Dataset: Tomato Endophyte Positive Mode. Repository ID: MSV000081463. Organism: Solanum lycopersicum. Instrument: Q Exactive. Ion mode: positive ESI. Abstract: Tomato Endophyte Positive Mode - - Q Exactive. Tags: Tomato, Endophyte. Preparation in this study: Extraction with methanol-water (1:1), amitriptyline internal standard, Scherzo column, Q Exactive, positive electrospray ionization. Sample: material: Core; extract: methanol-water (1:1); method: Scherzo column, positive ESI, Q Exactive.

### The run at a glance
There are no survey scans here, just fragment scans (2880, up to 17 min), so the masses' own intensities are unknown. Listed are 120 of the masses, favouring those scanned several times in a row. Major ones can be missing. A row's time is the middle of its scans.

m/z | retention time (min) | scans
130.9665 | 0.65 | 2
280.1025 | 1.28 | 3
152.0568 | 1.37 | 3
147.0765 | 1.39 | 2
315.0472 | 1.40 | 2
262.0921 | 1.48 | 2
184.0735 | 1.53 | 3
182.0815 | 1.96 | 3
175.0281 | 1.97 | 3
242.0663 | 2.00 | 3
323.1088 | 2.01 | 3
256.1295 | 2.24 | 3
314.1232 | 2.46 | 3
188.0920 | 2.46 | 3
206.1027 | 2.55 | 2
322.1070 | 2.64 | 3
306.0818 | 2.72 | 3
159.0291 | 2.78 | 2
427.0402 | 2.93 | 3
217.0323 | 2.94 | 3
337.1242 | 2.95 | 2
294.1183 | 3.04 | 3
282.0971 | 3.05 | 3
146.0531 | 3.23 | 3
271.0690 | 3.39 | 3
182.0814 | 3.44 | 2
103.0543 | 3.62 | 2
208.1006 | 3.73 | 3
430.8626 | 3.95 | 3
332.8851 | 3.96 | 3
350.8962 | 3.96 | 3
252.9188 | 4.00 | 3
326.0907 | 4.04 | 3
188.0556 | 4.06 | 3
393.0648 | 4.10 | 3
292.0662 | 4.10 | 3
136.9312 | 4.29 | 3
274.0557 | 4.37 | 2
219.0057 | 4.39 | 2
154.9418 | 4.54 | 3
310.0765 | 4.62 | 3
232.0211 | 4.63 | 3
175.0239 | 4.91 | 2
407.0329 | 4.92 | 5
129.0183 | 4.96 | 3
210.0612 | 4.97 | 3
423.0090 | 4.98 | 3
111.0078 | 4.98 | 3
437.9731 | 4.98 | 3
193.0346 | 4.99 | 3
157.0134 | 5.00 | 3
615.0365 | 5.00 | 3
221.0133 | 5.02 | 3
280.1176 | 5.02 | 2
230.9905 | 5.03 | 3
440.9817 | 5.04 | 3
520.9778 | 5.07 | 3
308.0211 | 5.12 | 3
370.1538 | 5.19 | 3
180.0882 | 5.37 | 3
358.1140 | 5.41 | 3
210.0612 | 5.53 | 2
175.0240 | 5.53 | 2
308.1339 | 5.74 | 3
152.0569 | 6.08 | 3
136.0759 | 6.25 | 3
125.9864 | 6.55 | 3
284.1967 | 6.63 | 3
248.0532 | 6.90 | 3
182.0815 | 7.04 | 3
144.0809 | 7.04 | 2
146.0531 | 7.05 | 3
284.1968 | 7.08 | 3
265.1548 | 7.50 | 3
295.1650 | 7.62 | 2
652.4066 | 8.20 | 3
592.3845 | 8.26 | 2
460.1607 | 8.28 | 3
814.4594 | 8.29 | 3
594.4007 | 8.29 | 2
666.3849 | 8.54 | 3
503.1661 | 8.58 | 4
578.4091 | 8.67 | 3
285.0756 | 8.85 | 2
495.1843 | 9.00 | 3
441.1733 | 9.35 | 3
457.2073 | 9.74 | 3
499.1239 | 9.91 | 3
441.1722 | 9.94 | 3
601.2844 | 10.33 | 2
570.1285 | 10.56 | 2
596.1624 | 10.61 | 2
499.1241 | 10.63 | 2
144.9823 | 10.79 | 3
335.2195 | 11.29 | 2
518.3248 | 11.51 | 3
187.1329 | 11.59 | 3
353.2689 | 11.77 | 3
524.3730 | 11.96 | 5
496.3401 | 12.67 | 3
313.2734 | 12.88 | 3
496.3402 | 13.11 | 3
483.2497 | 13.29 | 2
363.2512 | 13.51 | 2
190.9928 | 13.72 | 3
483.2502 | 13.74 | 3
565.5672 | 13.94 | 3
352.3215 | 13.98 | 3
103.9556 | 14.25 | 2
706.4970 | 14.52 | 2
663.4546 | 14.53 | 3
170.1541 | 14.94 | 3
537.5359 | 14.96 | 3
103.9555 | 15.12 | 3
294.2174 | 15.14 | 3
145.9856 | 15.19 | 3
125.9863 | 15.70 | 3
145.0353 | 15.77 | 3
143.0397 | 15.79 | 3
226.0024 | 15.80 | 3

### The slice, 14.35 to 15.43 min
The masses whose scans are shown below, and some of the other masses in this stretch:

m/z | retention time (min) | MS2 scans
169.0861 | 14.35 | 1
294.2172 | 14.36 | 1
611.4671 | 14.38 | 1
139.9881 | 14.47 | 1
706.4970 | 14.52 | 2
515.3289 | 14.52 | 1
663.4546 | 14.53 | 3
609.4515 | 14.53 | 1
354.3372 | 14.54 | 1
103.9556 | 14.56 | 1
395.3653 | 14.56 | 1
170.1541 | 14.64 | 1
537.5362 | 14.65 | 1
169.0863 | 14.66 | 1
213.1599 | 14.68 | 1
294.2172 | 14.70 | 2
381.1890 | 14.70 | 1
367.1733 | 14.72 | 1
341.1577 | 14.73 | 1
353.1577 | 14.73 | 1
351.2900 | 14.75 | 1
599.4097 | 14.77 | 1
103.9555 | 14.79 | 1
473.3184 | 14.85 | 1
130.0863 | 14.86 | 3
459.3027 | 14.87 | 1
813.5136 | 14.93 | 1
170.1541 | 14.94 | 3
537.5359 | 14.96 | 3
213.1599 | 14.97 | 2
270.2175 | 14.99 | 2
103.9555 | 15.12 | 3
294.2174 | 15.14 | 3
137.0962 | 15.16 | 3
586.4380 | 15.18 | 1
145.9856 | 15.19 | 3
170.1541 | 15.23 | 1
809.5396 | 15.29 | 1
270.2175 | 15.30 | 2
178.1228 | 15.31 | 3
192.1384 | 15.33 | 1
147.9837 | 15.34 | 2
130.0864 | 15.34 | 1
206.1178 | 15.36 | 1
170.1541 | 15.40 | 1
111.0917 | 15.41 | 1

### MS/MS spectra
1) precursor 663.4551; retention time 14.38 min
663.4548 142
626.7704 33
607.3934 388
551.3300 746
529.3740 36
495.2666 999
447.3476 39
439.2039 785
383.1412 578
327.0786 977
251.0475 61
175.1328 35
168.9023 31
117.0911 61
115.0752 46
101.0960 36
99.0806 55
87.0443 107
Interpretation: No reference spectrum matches. Candidate ion formulas, none certain: C42H64O4P+, score 0.40. Neutral losses: C4H8 to 607.3934. Low-mass fragments fit 117.0911 C6H13O2+, 99.0806 C6H11O+, 87.0443 C4H7O2+.

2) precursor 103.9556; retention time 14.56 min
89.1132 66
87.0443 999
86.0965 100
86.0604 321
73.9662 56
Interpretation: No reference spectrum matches. No formula scored well.

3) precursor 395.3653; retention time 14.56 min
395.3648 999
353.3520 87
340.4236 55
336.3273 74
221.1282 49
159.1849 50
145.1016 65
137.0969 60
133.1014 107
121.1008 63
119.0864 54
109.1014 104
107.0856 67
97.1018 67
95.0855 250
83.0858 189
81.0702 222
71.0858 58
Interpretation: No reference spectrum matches. Candidate ion formulas, none certain: C24H47N2O2+, score 0.41. Low-mass fragments fit 133.1014 C10H13+, 109.1014 C8H13+, 95.0855 C7H11+, 83.0858 C6H11+, 81.0702 C6H9+.

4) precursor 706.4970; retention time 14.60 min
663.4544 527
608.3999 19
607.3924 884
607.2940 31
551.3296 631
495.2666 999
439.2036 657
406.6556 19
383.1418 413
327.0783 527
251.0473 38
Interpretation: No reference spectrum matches. Candidate ion formulas, none certain: C44H69NO4P+, score 0.09.

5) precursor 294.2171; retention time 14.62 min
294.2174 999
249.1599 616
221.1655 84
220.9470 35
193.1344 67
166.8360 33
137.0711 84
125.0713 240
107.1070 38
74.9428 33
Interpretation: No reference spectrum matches. Candidate ion formulas, none certain: C16H28N3O2+, score 0.38. Neutral losses: C2H7N to 249.1599. Low-mass fragments fit 137.0711 C7H9N2O+, 125.0713 C6H9N2O+.

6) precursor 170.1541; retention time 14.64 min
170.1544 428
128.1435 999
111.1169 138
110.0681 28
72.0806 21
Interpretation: Likely formula C10H19NO ([M+H]+, ion C10H20NO+). Confidence 0.84.
Chance of each structure for C10H19NO [M+H]+: 0.11 N-oct-7-enylacetamide, C=CCCCCCCNC(C)=O; 0.89 not listed

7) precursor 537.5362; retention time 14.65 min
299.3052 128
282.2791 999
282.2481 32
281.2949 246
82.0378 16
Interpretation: [M+H]+ of C34H68N2O2; probably N-[2-(hexadecanoylamino)ethyl]hexadecanamide, CCCCCCCCCCCCCCCC(=O)NCCNC(=O)CCCCCCCCCCCCCCC or a near isomer. Confidence 0.73. Class: Fatty Acyls.

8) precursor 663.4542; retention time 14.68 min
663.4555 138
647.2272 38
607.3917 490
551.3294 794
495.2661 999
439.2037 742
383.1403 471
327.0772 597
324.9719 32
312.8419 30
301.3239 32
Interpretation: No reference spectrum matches. Candidate ion formulas, none certain: C42H64O4P+, score 0.46. Neutral losses: C4H8 to 607.3917.

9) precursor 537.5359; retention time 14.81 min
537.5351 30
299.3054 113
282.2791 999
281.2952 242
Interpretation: [M+H]+ of C34H68N2O2; probably N-[2-(hexadecanoylamino)ethyl]hexadecanamide, CCCCCCCCCCCCCCCC(=O)NCCNC(=O)CCCCCCCCCCCCCCC or a near isomer. Confidence 0.73. Class: Fatty Acyls.

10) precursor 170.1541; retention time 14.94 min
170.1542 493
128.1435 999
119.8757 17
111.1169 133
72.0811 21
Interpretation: Likely formula C10H19NO ([M+H]+, ion C10H20NO+). Confidence 0.93.

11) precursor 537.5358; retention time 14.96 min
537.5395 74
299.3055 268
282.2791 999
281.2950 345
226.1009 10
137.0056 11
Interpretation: [M+H]+ of C34H68N2O2; probably N-[2-(hexadecanoylamino)ethyl]hexadecanamide, CCCCCCCCCCCCCCCC(=O)NCCNC(=O)CCCCCCCCCCCCCCC or a near isomer. Confidence 0.73. Class: Fatty Acyls.

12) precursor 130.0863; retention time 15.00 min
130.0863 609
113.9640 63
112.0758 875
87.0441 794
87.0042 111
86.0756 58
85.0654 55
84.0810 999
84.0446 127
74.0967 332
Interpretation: Likely formula C6H11NO2 ([M+H]+, ion C6H12NO2+). Confidence 0.82.

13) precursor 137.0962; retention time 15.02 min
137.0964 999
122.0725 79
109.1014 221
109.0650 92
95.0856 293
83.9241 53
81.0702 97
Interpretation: The ion is C9H13O+. Confidence 1.00.

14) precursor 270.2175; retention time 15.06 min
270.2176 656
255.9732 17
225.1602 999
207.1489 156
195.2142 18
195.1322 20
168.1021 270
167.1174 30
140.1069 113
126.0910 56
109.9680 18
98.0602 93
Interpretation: Likely formula C14H27N3O2 ([M+H]+, ion C14H28N3O2+). Confidence 0.90.

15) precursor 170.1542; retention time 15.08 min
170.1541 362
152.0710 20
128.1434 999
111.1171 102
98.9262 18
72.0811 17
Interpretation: Likely formula C10H19NO ([M+H]+, ion C10H20NO+). Confidence 0.93.

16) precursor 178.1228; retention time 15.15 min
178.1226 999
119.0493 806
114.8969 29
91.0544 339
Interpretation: The ion is C11H16NO+. Confidence 0.99.

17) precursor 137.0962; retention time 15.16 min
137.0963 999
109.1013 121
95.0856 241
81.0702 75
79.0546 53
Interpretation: Likely formula C9H12O ([M+H]+, ion C9H13O+). Confidence 0.78.
Chance of each structure for C9H12O [M+H]+: 0.12 4-methylidene-2,5,6,6a-tetrahydro-1H-pentalen-2-ol, C=C1CCC2CC(O)C=C12; 0.03 5-ethenyl-2-oxatricyclo[3.2.1.01,3]octane, C=CC12CCC3(C1)OC3C2; 0.85 not listed

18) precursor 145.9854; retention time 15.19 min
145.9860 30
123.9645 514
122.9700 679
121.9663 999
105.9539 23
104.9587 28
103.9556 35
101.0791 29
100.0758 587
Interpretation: Likely inorganic or metal-containing ion. Confidence 0.80.

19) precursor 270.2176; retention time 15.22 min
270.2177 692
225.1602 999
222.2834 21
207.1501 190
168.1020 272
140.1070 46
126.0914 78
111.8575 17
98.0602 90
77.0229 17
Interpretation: Likely formula C14H27N3O2 ([M+H]+, ion C14H28N3O2+). Confidence 0.90.

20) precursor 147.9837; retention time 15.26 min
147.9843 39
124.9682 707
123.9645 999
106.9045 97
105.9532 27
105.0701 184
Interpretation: Likely inorganic or metal-containing ion. Confidence 0.80.

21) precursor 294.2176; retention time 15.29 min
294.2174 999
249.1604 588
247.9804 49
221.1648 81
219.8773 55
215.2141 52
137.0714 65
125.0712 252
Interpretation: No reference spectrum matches. Candidate ion formulas, none certain: C16H28N3O2+, score 0.82. The first would be C16H27N3O2 as [M+H]+. Neutral losses: C2H7N to 249.1604. Low-mass fragments fit 137.0714 C7H9N2O+, 125.0712 C6H9N2O+.

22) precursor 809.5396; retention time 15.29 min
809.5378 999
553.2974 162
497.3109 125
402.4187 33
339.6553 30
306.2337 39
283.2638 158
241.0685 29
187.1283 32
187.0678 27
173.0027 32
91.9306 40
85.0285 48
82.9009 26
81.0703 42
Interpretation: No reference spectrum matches. No formula scored well. Low-mass fragments fit 85.0285 C4H5O2+, 81.0703 C6H9+.

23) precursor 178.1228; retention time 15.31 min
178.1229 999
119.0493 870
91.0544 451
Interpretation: The ion is C11H16NO+. Confidence 1.00.
Chance of each structure for C11H16NO [M]+: 0.28 trimethyl(phenacyl)azanium, C[N+](C)(C)CC(=O)c1ccccc1; 0.18 (2-formylphenyl)methyl-trimethylazanium, C[N+](C)(C)Cc1ccccc1C=O; 0.13 [(E)-2-(4-hydroxyphenyl)ethenyl]-trimethylazanium, C[N+](C)(C)C=Cc1ccc(O)cc1; 0.05 trimethyl-(4-methylbenzoyl)azanium, Cc1ccc(C(=O)[N+](C)(C)C)cc1; 0.36 not listed

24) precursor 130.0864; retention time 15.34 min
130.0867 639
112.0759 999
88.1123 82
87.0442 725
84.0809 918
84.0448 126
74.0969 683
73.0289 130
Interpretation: Likely formula C6H11NO2 ([M+H]+, ion C6H12NO2+). Confidence 0.85.
Chance of each structure for C6H11NO2 [M+H]+: 0.08 Nipecotic acid, O=C(O)C1CCCNC1; 0.04 4-(aziridin-1-yl)butanoic acid, O=C(O)CCCN1CC1 (in silico); 0.88 not listed

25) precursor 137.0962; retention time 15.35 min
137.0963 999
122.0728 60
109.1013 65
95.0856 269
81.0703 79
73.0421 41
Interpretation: Likely formula C9H12O ([M+H]+, ion C9H13O+). Confidence 0.95.
Chance of each structure for C9H12O [M+H]+: 0.26 Mesitol, Cc1cc(C)c(O)c(C)c1; 0.05 4-Isopropylphenol, CC(C)c1ccc(O)cc1; 0.03 3,4,5-trimethylphenol, Cc1cc(O)cc(C)c1C; 0.66 not listed

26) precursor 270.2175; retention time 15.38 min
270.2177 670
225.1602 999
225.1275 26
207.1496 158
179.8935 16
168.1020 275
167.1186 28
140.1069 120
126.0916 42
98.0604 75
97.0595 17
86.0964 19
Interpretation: Likely formula C14H27N3O2 ([M+H]+, ion C14H28N3O2+). Confidence 0.90.

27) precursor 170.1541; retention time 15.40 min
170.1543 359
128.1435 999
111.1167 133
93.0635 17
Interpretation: Likely formula C10H19NO ([M+H]+, ion C10H20NO+). Confidence 0.89.

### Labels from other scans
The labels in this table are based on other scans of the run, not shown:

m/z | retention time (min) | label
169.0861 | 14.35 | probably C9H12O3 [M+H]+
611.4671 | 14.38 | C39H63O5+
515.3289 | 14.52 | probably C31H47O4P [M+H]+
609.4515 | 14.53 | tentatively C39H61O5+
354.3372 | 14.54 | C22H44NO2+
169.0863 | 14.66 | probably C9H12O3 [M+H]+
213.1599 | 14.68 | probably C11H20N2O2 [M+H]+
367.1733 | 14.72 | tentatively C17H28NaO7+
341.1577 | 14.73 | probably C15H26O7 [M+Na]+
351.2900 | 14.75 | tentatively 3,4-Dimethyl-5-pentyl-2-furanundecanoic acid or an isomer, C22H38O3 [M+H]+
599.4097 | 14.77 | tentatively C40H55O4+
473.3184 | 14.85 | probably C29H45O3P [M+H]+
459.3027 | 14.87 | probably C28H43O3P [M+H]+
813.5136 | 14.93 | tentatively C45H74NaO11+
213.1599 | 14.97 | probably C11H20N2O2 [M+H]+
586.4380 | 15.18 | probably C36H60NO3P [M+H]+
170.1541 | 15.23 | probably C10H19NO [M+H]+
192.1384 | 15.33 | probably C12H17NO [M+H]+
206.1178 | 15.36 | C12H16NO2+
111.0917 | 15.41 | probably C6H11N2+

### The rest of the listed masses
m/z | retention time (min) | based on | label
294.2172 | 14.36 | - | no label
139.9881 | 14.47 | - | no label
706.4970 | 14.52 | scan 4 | no label
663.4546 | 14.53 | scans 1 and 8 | no label
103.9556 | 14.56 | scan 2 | no label
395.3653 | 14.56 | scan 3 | no label
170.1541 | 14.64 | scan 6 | probably C10H19NO [M+H]+
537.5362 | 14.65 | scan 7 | likely N-[2-(hexadecanoylamino)ethyl]hexadecanamide or an isomer, C34H68N2O2 [M+H]+, usually a lab contaminant
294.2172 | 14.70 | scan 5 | no label
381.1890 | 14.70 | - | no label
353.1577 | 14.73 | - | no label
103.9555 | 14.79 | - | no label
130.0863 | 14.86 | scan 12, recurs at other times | probably C6H11NO2 [M+H]+ (perhaps background, or a peak's tail)
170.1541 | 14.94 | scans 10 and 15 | probably C10H19NO [M+H]+
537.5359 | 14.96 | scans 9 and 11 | likely N-[2-(hexadecanoylamino)ethyl]hexadecanamide or an isomer, C34H68N2O2 [M+H]+, usually a lab contaminant
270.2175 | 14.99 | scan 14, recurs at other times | probably C14H27N3O2 [M+H]+ (perhaps background, or a peak's tail)
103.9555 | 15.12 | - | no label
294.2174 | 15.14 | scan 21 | no label
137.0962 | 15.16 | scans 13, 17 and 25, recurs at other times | probably C9H12O [M+H]+ (perhaps background, or a peak's tail)
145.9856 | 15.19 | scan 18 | probably an inorganic or metal-containing ion
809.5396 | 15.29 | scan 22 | no label
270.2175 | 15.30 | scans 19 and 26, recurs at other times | probably C14H27N3O2 [M+H]+ (perhaps background, or a peak's tail)
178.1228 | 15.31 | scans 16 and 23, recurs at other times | C11H16NO+ (perhaps background, or a peak's tail)
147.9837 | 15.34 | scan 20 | probably an inorganic or metal-containing ion
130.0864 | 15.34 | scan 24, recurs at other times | probably C6H11NO2 [M+H]+ (perhaps background, or a peak's tail)
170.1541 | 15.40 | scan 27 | probably C10H19NO [M+H]+